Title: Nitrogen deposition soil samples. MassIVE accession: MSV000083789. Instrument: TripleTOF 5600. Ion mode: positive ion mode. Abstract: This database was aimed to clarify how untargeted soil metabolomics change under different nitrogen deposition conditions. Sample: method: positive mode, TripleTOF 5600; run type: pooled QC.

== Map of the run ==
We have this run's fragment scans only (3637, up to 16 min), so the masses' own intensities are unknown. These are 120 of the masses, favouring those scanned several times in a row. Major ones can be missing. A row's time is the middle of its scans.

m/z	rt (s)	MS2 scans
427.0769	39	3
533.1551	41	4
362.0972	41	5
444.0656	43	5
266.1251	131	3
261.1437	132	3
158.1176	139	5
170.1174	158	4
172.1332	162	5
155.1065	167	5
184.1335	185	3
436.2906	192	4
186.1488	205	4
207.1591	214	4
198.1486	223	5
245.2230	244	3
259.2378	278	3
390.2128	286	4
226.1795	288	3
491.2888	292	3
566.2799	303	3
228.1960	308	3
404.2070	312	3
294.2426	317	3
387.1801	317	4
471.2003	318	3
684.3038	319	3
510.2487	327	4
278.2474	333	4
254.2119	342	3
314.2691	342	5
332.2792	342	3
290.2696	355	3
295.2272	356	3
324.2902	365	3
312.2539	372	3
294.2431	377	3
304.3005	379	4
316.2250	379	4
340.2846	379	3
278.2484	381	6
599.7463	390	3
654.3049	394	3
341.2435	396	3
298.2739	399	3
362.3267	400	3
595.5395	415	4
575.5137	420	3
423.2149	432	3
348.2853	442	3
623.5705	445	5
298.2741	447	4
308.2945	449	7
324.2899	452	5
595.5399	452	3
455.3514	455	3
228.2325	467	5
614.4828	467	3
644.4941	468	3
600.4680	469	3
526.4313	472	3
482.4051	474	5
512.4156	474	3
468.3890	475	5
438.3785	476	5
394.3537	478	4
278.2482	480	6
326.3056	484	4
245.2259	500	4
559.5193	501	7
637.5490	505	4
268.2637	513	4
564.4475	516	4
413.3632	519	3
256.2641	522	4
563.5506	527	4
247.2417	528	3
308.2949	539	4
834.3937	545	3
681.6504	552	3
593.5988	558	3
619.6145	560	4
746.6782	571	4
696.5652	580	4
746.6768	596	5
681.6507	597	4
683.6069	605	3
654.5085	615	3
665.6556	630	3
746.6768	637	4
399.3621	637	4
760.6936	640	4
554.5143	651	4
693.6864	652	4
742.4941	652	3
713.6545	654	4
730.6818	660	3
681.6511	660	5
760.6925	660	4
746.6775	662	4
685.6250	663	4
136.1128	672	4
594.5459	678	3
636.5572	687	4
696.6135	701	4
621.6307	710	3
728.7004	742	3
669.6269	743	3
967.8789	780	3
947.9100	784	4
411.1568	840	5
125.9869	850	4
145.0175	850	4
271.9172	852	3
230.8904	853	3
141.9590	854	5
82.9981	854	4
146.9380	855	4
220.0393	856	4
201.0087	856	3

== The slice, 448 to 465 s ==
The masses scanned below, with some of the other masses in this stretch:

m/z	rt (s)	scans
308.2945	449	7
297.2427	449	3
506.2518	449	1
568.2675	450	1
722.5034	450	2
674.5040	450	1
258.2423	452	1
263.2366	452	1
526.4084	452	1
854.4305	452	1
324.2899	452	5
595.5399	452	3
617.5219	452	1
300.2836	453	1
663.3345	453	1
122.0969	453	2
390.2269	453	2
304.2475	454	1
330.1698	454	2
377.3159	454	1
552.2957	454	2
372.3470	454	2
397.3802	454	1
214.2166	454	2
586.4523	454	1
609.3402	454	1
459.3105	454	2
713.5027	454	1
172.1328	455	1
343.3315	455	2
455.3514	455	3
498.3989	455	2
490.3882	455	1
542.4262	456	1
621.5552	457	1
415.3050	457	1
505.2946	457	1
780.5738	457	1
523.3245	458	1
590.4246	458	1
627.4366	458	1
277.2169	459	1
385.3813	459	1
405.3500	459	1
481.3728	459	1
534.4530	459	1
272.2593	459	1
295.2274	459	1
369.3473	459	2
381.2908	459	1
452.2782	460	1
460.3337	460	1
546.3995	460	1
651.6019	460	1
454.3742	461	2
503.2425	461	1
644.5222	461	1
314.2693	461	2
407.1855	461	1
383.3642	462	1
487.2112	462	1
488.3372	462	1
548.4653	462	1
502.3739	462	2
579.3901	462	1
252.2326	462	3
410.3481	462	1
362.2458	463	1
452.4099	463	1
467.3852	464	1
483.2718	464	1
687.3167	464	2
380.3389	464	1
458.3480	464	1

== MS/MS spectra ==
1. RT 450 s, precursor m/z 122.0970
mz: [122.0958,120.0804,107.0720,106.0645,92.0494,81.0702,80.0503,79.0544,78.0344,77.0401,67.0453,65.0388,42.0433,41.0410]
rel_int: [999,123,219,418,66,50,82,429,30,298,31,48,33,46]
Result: Fragment formulas: 106.0645 C7H8N+, 92.0494 C6H6N+, 80.0503 C5H6N+, 79.0544 C6H7+. Ion C8H12N+, likely [M+H]+ of C8H11N; structure open. Class: Pyridines and derivatives.
Structure candidates for C8H11N [M+H]+, most likely first: 2,4,6-Trimethylpyridine, Cc1cc(C)nc(C)c1 (0.28) | 2,3,6-trimethylpyridine, Cc1ccc(C)c(C)n1 (0.06) | 2,3,5-Trimethylpyridine, Cc1cnc(C)c(C)c1 (0.04) | none of these (0.62)

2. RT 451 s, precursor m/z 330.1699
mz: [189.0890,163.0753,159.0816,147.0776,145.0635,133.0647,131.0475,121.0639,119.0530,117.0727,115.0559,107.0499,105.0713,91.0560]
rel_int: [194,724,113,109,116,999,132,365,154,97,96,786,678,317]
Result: Fragments: 163.0753 C10H11O2+, 133.0647 C9H9O+, 121.0639 C8H9O+, 107.0499 C7H7O+. Level 3: C19H20O4 | [M+NH4]+ | 2,2`-{Methylenebis[(4,1-phenylene)oxymethylene]}bis(oxirane) or isomer | c1cc(OCC2CO2)ccc1Cc1ccc(OCC2CO2)cc1

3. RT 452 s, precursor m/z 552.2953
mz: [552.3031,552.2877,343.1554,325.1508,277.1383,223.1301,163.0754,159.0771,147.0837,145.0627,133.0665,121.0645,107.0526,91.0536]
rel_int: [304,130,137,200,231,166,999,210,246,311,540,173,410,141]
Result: Ion formula probably C32H42NO7+. A better scan would help confirm this. Some main peaks are unassigned, so the spectrum may be mixed.

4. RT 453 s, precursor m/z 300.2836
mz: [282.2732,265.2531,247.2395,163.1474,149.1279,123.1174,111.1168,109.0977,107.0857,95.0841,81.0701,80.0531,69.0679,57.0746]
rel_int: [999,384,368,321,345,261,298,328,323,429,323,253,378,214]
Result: Neutral losses: H2O to 282.2732. Low-mass fragments fit 81.0701 C6H9+.

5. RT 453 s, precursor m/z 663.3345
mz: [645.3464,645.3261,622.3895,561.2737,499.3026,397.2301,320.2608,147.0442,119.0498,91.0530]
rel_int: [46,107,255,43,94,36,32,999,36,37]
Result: Ranked ion formulas (unconfirmed): C43H43N4O3+ 0.08. Neutral losses: H2O to 645.3261.

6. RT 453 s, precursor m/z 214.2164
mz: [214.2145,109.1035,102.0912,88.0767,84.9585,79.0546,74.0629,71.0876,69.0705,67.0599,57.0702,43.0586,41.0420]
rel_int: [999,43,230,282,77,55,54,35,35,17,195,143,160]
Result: Ranked ion formulas (unconfirmed): C13H28NO+ 0.63. If right, neutral C13H27NO, [M+H]+. Under C13H28NO+: peaks explained: 102.0912 C5H12NO+, 88.0767 C4H10NO+, 57.0702 C4H9+.

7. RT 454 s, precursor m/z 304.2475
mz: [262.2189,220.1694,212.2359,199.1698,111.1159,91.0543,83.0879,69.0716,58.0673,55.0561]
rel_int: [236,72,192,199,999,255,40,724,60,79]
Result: Fragment formulas: 212.2359 C14H30N+, 199.1698 C12H23O2+, 111.1159 C8H15+, 91.0543 C7H7+. Likely 2,2,4-Trimethyl-1,3-pentadienol diisobutyrate, CC(C)C(=O)OCC(C)(C)C(OC(=O)C(C)C)C(C)C (C16H30O4, [M+NH4]+).
Structure candidates for C16H30O4 [M+NH4]+, most likely first: 2,2,4-Trimethyl-1,3-pentadienol diisobutyrate, CC(C)C(=O)OCC(C)(C)C(OC(=O)C(C)C)C(C)C (0.86) | none of these (0.14)

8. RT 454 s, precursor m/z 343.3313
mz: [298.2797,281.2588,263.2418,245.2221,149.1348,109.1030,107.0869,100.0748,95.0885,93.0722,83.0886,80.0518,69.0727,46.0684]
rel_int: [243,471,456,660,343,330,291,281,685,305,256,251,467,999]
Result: Low-mass fragments fit 107.0869 C8H11+.

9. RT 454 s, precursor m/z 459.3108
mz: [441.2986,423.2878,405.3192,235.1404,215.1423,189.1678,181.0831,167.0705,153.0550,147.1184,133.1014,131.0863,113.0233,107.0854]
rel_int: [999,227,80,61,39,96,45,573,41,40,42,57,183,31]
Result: Assigned ions: 441.2986 C28H41O4+, 423.2878 C28H39O3+, 167.0705 C9H11O3+, 133.1014 C10H13+, 131.0863 C10H11+, 113.0233 C5H5O3+. Tentatively C=C1CCC2C(C)(CC(O)C=C(C)C)C(O)CCC2(C)C1Cc1c(OC)oc(C)c(C)c1=O or a related isomer (C28H42O5, [M+H]+).
Structure candidates for C28H42O5 [M+H]+, most likely first: C=C1CCC2C(C)(CC(O)C=C(C)C)C(O)CCC2(C)C1Cc1c(OC)oc(C)c(C)c1=O (0.08) | candelalide C, C=C1CCC2C3(C)CCC(C(C)(C)O)OC3CCC2(C)C1Cc1c(OC)oc(C)c(C)c1=O (0.06) | none of these (0.86)

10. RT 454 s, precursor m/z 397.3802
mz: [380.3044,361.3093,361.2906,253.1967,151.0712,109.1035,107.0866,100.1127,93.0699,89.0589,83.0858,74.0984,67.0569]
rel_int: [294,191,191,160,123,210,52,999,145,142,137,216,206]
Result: Ranked ion formulas (unconfirmed): C24H49N2O2+ 0.16. Low-mass fragments fit 107.0866 C8H11+, 100.1127 C6H14N+, 93.0699 C7H9+, 89.0589 C4H9O2+, 83.0858 C6H11+.

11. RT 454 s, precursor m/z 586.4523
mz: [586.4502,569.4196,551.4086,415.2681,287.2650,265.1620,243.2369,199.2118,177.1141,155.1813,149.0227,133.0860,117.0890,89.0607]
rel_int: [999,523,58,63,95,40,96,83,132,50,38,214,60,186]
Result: Composition C29H64NO10+; not identified further. A better scan would help confirm this.

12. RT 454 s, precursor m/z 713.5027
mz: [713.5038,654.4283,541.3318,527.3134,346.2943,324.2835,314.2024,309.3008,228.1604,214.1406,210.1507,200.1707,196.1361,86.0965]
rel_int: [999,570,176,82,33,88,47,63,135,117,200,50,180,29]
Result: Neutral losses: C3H9N to 654.4283. Low-mass fragments fit 86.0965 C5H12N+.

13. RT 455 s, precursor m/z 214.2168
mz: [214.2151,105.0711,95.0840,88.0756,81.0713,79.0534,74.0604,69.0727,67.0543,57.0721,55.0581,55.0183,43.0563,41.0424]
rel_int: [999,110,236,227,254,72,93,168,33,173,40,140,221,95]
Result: Fragments: 88.0756 C4H10NO+, 74.0604 C3H8NO+, 55.0183 C3H3O+. Ion C13H28NO+, likely [M+H]+ of C13H27NO; structure open.

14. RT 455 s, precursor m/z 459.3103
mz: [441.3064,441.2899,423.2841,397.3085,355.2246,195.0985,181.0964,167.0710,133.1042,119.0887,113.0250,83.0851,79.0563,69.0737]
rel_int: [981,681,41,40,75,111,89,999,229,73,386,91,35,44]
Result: Assigned ions: 355.2246 C23H31O3+, 167.0710 C9H11O3+, 83.0851 C6H11+. Ion C28H43O5+, likely [M+H]+ of C28H42O5; structure open.

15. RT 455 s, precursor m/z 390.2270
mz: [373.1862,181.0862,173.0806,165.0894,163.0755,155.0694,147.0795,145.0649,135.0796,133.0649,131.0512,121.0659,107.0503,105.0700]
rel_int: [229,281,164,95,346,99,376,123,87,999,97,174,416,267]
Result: Fragments: 147.0795 C10H11O+, 133.0649 C9H9O+, 107.0503 C7H7O+. Composition C22H32NO5+; not identified further.

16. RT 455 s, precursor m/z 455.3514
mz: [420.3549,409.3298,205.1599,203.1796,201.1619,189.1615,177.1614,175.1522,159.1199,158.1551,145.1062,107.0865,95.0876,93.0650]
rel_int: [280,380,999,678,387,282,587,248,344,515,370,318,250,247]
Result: Low-mass fragments fit 158.1551 C9H20NO+, 107.0865 C8H11+.

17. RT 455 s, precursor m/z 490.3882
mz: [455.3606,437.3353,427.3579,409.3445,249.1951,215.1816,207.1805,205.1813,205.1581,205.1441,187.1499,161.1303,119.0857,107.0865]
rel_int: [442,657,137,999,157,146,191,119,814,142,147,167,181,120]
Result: Assigned product ions: 409.3445 C29H45O+, 205.1581 C14H21O+. Ion C30H52NO4+, likely [M+NH4]+ of C30H48O4; structure open.

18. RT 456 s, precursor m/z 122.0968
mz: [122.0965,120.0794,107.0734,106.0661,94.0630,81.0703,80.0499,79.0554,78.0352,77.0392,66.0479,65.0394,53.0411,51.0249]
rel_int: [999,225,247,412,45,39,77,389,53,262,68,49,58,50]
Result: Peaks explained: 106.0661 C7H8N+, 79.0554 C6H7+. Ion C8H12N+, likely [M+H]+ of C8H11N; structure open. Class: Pyridines and derivatives.
Structure candidates for C8H11N [M+H]+, most likely first: 2,4,6-Trimethylpyridine, Cc1cc(C)nc(C)c1 (0.28) | 2,3,6-trimethylpyridine, Cc1ccc(C)c(C)n1 (0.06) | 2,3,5-Trimethylpyridine, Cc1cnc(C)c(C)c1 (0.04) | none of these (0.62)

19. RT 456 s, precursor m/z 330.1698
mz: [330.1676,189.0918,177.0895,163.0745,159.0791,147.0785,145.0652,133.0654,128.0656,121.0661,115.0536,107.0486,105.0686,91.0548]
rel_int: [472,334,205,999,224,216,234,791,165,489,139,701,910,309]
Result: Peaks explained: 163.0745 C10H11O2+, 133.0654 C9H9O+, 121.0661 C8H9O+, 107.0486 C7H7O+. Tentatively c1cc(OCC2CO2)ccc1Cc1ccc(OCC2CO2)cc1 or a related isomer (C19H20O4, [M+NH4]+). Class: Benzene and substituted derivatives.
Structure candidates for C19H20O4 [M+NH4]+, most likely first: c1cc(OCC2CO2)ccc1Cc1ccc(OCC2CO2)cc1 (0.30) | c1ccc(OCC2CO2)c(Cc2ccccc2OCC2CO2)c1 (0.12) | c1ccc(OCC2CO2)c(Cc2ccc(OCC3CO3)cc2)c1 (0.07) | none of these (0.51)

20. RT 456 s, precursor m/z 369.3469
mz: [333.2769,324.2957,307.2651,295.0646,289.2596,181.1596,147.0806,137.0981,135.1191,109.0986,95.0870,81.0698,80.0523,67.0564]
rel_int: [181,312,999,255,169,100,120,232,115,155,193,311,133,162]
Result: Low-mass fragments fit 81.0698 C6H9+.

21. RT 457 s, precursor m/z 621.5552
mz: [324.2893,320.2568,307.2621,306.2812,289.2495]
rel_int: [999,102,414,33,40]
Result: Assigned product ions: 324.2893 C20H38NO2+, 320.2568 C20H34NO2+, 307.2621 C20H35O2+. Ion formula probably C38H73N2O4+.

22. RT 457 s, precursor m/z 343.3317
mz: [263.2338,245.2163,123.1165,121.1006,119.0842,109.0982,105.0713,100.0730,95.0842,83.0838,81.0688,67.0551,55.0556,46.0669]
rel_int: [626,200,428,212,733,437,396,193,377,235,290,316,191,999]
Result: Ion formula probably C20H43N2O2+. Another ion of the same compound would help confirm this.

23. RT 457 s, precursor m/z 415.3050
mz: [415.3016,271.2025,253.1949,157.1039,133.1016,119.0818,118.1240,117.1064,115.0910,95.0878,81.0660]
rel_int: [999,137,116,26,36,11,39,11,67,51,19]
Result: Ion formula probably C21H44NaO6+. Another ion of the same compound would help confirm this.

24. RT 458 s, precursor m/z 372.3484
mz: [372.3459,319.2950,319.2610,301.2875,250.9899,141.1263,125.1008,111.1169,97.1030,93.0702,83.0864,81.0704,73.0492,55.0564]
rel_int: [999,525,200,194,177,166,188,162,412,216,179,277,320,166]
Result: Assigned product ions: 93.0702 C7H9+, 81.0704 C6H9+. Ion formula probably C22H46NO3+.

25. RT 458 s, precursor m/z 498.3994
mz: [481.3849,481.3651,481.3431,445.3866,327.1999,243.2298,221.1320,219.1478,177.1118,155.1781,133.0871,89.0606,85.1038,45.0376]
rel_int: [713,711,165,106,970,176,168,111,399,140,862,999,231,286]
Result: Low-mass fragments fit 89.0606 C4H9O2+. Often a marker: 89.0606 (polyethylene glycol unit); isomers are possible.

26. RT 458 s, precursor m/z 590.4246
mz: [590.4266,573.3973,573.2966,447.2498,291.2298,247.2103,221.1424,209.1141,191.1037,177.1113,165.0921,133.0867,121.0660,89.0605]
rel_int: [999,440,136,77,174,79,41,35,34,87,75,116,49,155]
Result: Assigned ions: 573.3973 C31H57O9+, 165.0921 C10H13O2+. Ion C31H60NO9+, likely [M+NH4]+ of C31H56O9; structure open.
Structure candidates for C31H56O9 [M+NH4]+, most likely first: CCCCCCC(C)(C)c1ccc(OCCOCCOCCOCCOCCOCCOCCOCCO)cc1 (0.19) | CCCCCCCCCc1ccc(OCCOCCOCCOCCOCCOCCOCCOCCO)cc1 (0.18) | none of these (0.63)

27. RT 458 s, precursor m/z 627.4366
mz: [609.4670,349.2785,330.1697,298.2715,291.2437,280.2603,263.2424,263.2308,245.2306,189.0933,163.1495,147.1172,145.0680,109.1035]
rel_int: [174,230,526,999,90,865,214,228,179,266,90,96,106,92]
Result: Low-mass fragments fit 163.1495 C12H19+, 147.1172 C11H15+.

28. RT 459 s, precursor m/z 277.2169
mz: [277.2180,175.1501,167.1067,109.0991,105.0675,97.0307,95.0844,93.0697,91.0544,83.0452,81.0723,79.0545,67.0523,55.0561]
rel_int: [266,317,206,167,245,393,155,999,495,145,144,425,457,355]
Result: Ion C18H29O2+, likely [M+H]+ of C18H28O2; structure open. A better scan would help confirm this.

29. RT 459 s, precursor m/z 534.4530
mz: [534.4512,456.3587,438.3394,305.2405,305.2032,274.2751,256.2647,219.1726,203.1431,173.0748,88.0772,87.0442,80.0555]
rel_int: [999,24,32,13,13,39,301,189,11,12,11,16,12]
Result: Ion formula probably C33H60NO4+. A better scan would help confirm this.

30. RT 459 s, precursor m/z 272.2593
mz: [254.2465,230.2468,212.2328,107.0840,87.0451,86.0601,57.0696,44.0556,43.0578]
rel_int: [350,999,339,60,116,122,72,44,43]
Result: Low-mass fragments fit 87.0451 C4H7O2+, 86.0601 C4H8NO+, 57.0696 C4H9+.

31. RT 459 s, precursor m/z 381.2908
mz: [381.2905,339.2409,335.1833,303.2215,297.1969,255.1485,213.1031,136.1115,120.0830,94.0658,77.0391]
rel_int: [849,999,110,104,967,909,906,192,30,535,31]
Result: Assigned product ions: 339.2409 C22H31N2O+, 297.1969 C19H25N2O+. Tentatively 1,3-bis[2,6-di(propan-2-yl)phenyl]urea, CC(C)c1cccc(C(C)C)c1NC(=O)Nc1c(C(C)C)cccc1C(C)C or a related isomer (C25H36N2O, [M+H]+). Class: Benzene and substituted derivatives.
Structure candidates for C25H36N2O [M+H]+, most likely first: 1,3-bis[2,6-di(propan-2-yl)phenyl]urea, CC(C)c1cccc(C(C)C)c1NC(=O)Nc1c(C(C)C)cccc1C(C)C (0.37) | none of these (0.63)

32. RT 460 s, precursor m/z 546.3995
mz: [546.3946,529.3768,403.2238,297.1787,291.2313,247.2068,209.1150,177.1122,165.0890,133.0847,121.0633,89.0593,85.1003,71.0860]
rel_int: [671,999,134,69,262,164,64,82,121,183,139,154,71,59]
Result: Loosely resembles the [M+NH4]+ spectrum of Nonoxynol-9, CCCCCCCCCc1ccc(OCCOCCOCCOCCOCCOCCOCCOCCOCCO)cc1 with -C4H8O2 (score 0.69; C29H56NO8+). Low-mass fragments fit 89.0593 C4H9O2+, 85.1003 C6H13+, 71.0860 C5H11+. Often a marker: 89.0593 (polyethylene glycol unit); isomers are possible.

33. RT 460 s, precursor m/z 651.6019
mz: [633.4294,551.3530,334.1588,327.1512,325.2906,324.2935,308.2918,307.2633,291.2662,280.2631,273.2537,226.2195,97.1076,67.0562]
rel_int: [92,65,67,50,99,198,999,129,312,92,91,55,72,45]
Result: Ion formula probably C40H79N2O4+.

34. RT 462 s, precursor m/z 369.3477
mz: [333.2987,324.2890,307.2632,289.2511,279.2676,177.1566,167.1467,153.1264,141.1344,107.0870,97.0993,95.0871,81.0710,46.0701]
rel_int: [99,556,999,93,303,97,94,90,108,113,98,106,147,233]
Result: Ranked ion formulas (unconfirmed): C22H45N2O2+ 0.14. Neutral losses: C2H7N to 324.2890. Low-mass fragments fit 81.0710 C6H9+.

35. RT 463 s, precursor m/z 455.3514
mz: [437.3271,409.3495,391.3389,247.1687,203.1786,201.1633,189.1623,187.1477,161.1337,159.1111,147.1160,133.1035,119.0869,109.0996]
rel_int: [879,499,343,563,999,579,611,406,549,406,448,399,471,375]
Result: Comes out with scan 17, and together they fit one molecule, C30H48O4, as [M+NH4]+ there and [M+H-H2O]+ here. Going by this scan only: Low-mass fragments fit 161.1337 C12H17+, 119.0869 C9H11+.

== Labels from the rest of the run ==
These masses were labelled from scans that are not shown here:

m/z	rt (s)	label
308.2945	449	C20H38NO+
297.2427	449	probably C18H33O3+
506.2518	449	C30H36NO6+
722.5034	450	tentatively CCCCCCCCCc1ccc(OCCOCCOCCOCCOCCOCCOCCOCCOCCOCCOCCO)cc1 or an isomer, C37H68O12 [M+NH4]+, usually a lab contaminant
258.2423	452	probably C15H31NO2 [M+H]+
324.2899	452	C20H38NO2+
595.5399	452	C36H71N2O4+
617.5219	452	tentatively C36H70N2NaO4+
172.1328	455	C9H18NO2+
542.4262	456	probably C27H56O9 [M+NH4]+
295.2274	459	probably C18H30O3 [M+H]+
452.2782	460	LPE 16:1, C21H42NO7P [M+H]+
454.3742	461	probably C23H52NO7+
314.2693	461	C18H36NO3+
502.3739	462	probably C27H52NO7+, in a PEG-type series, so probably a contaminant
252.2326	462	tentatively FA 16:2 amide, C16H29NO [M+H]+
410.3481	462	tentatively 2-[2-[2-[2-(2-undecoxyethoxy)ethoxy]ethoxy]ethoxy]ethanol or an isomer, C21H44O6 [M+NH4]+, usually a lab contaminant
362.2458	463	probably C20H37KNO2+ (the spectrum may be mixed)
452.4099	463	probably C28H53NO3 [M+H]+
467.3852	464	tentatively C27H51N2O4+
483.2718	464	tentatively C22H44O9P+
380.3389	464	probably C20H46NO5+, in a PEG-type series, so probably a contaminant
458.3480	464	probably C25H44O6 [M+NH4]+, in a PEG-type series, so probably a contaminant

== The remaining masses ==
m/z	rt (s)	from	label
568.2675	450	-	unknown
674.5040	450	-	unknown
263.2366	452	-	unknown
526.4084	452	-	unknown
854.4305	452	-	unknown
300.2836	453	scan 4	unknown
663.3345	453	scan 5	unknown
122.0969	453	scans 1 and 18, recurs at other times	probably C8H11N [M+H]+ (perhaps background, or a peak's tail)
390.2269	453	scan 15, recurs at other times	C22H32NO5+ (perhaps background, or a peak's tail)
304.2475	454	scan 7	likely 2,2,4-Trimethyl-1,3-pentadienol diisobutyrate, C16H30O4 [M+NH4]+, usually a lab contaminant
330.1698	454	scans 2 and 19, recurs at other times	tentatively 2,2`-{Methylenebis[(4,1-phenylene)oxymethylene]}bis(oxirane) or an isomer, C19H20O4 [M+NH4]+, usually a lab contaminant (perhaps background, or a peak's tail)
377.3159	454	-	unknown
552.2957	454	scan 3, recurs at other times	tentatively C32H42NO7+ (the spectrum may be mixed) (perhaps background, or a peak's tail)
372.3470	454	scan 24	tentatively C22H46NO3+
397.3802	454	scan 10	unknown
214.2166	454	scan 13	probably C13H27NO [M+H]+
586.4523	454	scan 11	probably C29H64NO10+
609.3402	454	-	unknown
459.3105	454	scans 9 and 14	tentatively C=C1CCC2C(C)(CC(O)C=C(C)C)C(O)CCC2(C)C1Cc1c(OC)oc(C)c(C)c1=O or an isomer, C28H42O5 [M+H]+
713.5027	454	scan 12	unknown
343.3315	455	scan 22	tentatively C20H43N2O2+
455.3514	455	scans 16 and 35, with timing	probably [M+H-H2O]+ of the molecule that gives 490.3882 (C30H48O4)
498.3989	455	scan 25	unknown
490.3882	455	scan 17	probably C30H48O4 [M+NH4]+
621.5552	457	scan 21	tentatively C38H73N2O4+
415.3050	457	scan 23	tentatively C21H44NaO6+
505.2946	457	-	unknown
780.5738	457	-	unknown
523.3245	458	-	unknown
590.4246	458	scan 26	probably C31H56O9 [M+NH4]+
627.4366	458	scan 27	unknown
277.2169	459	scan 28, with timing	probably [M+H-H2O]+ of the molecule that gives 295.2274 (C18H30O3)
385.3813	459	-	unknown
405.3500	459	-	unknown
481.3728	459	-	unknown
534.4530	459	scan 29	tentatively C33H60NO4+
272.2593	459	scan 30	unknown
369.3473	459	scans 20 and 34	unknown
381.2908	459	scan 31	tentatively 1,3-bis[2,6-di(propan-2-yl)phenyl]urea or an isomer, C25H36N2O [M+H]+, usually a lab contaminant
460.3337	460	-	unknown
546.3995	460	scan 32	unknown
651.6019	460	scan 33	tentatively C40H79N2O4+
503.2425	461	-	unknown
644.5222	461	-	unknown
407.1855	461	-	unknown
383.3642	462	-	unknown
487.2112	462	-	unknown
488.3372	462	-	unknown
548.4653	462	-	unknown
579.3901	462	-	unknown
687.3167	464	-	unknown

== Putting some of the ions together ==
- At 455 s, 2 masses probably come from one molecule, C30H48O4: 490.3882 [M+NH4]+ and 455.3514 [M+H-H2O]+.
- At 459 s, 2 masses probably come from one molecule, C18H30O3: 295.2274 [M+H]+ and 277.2169 [M+H-H2O]+.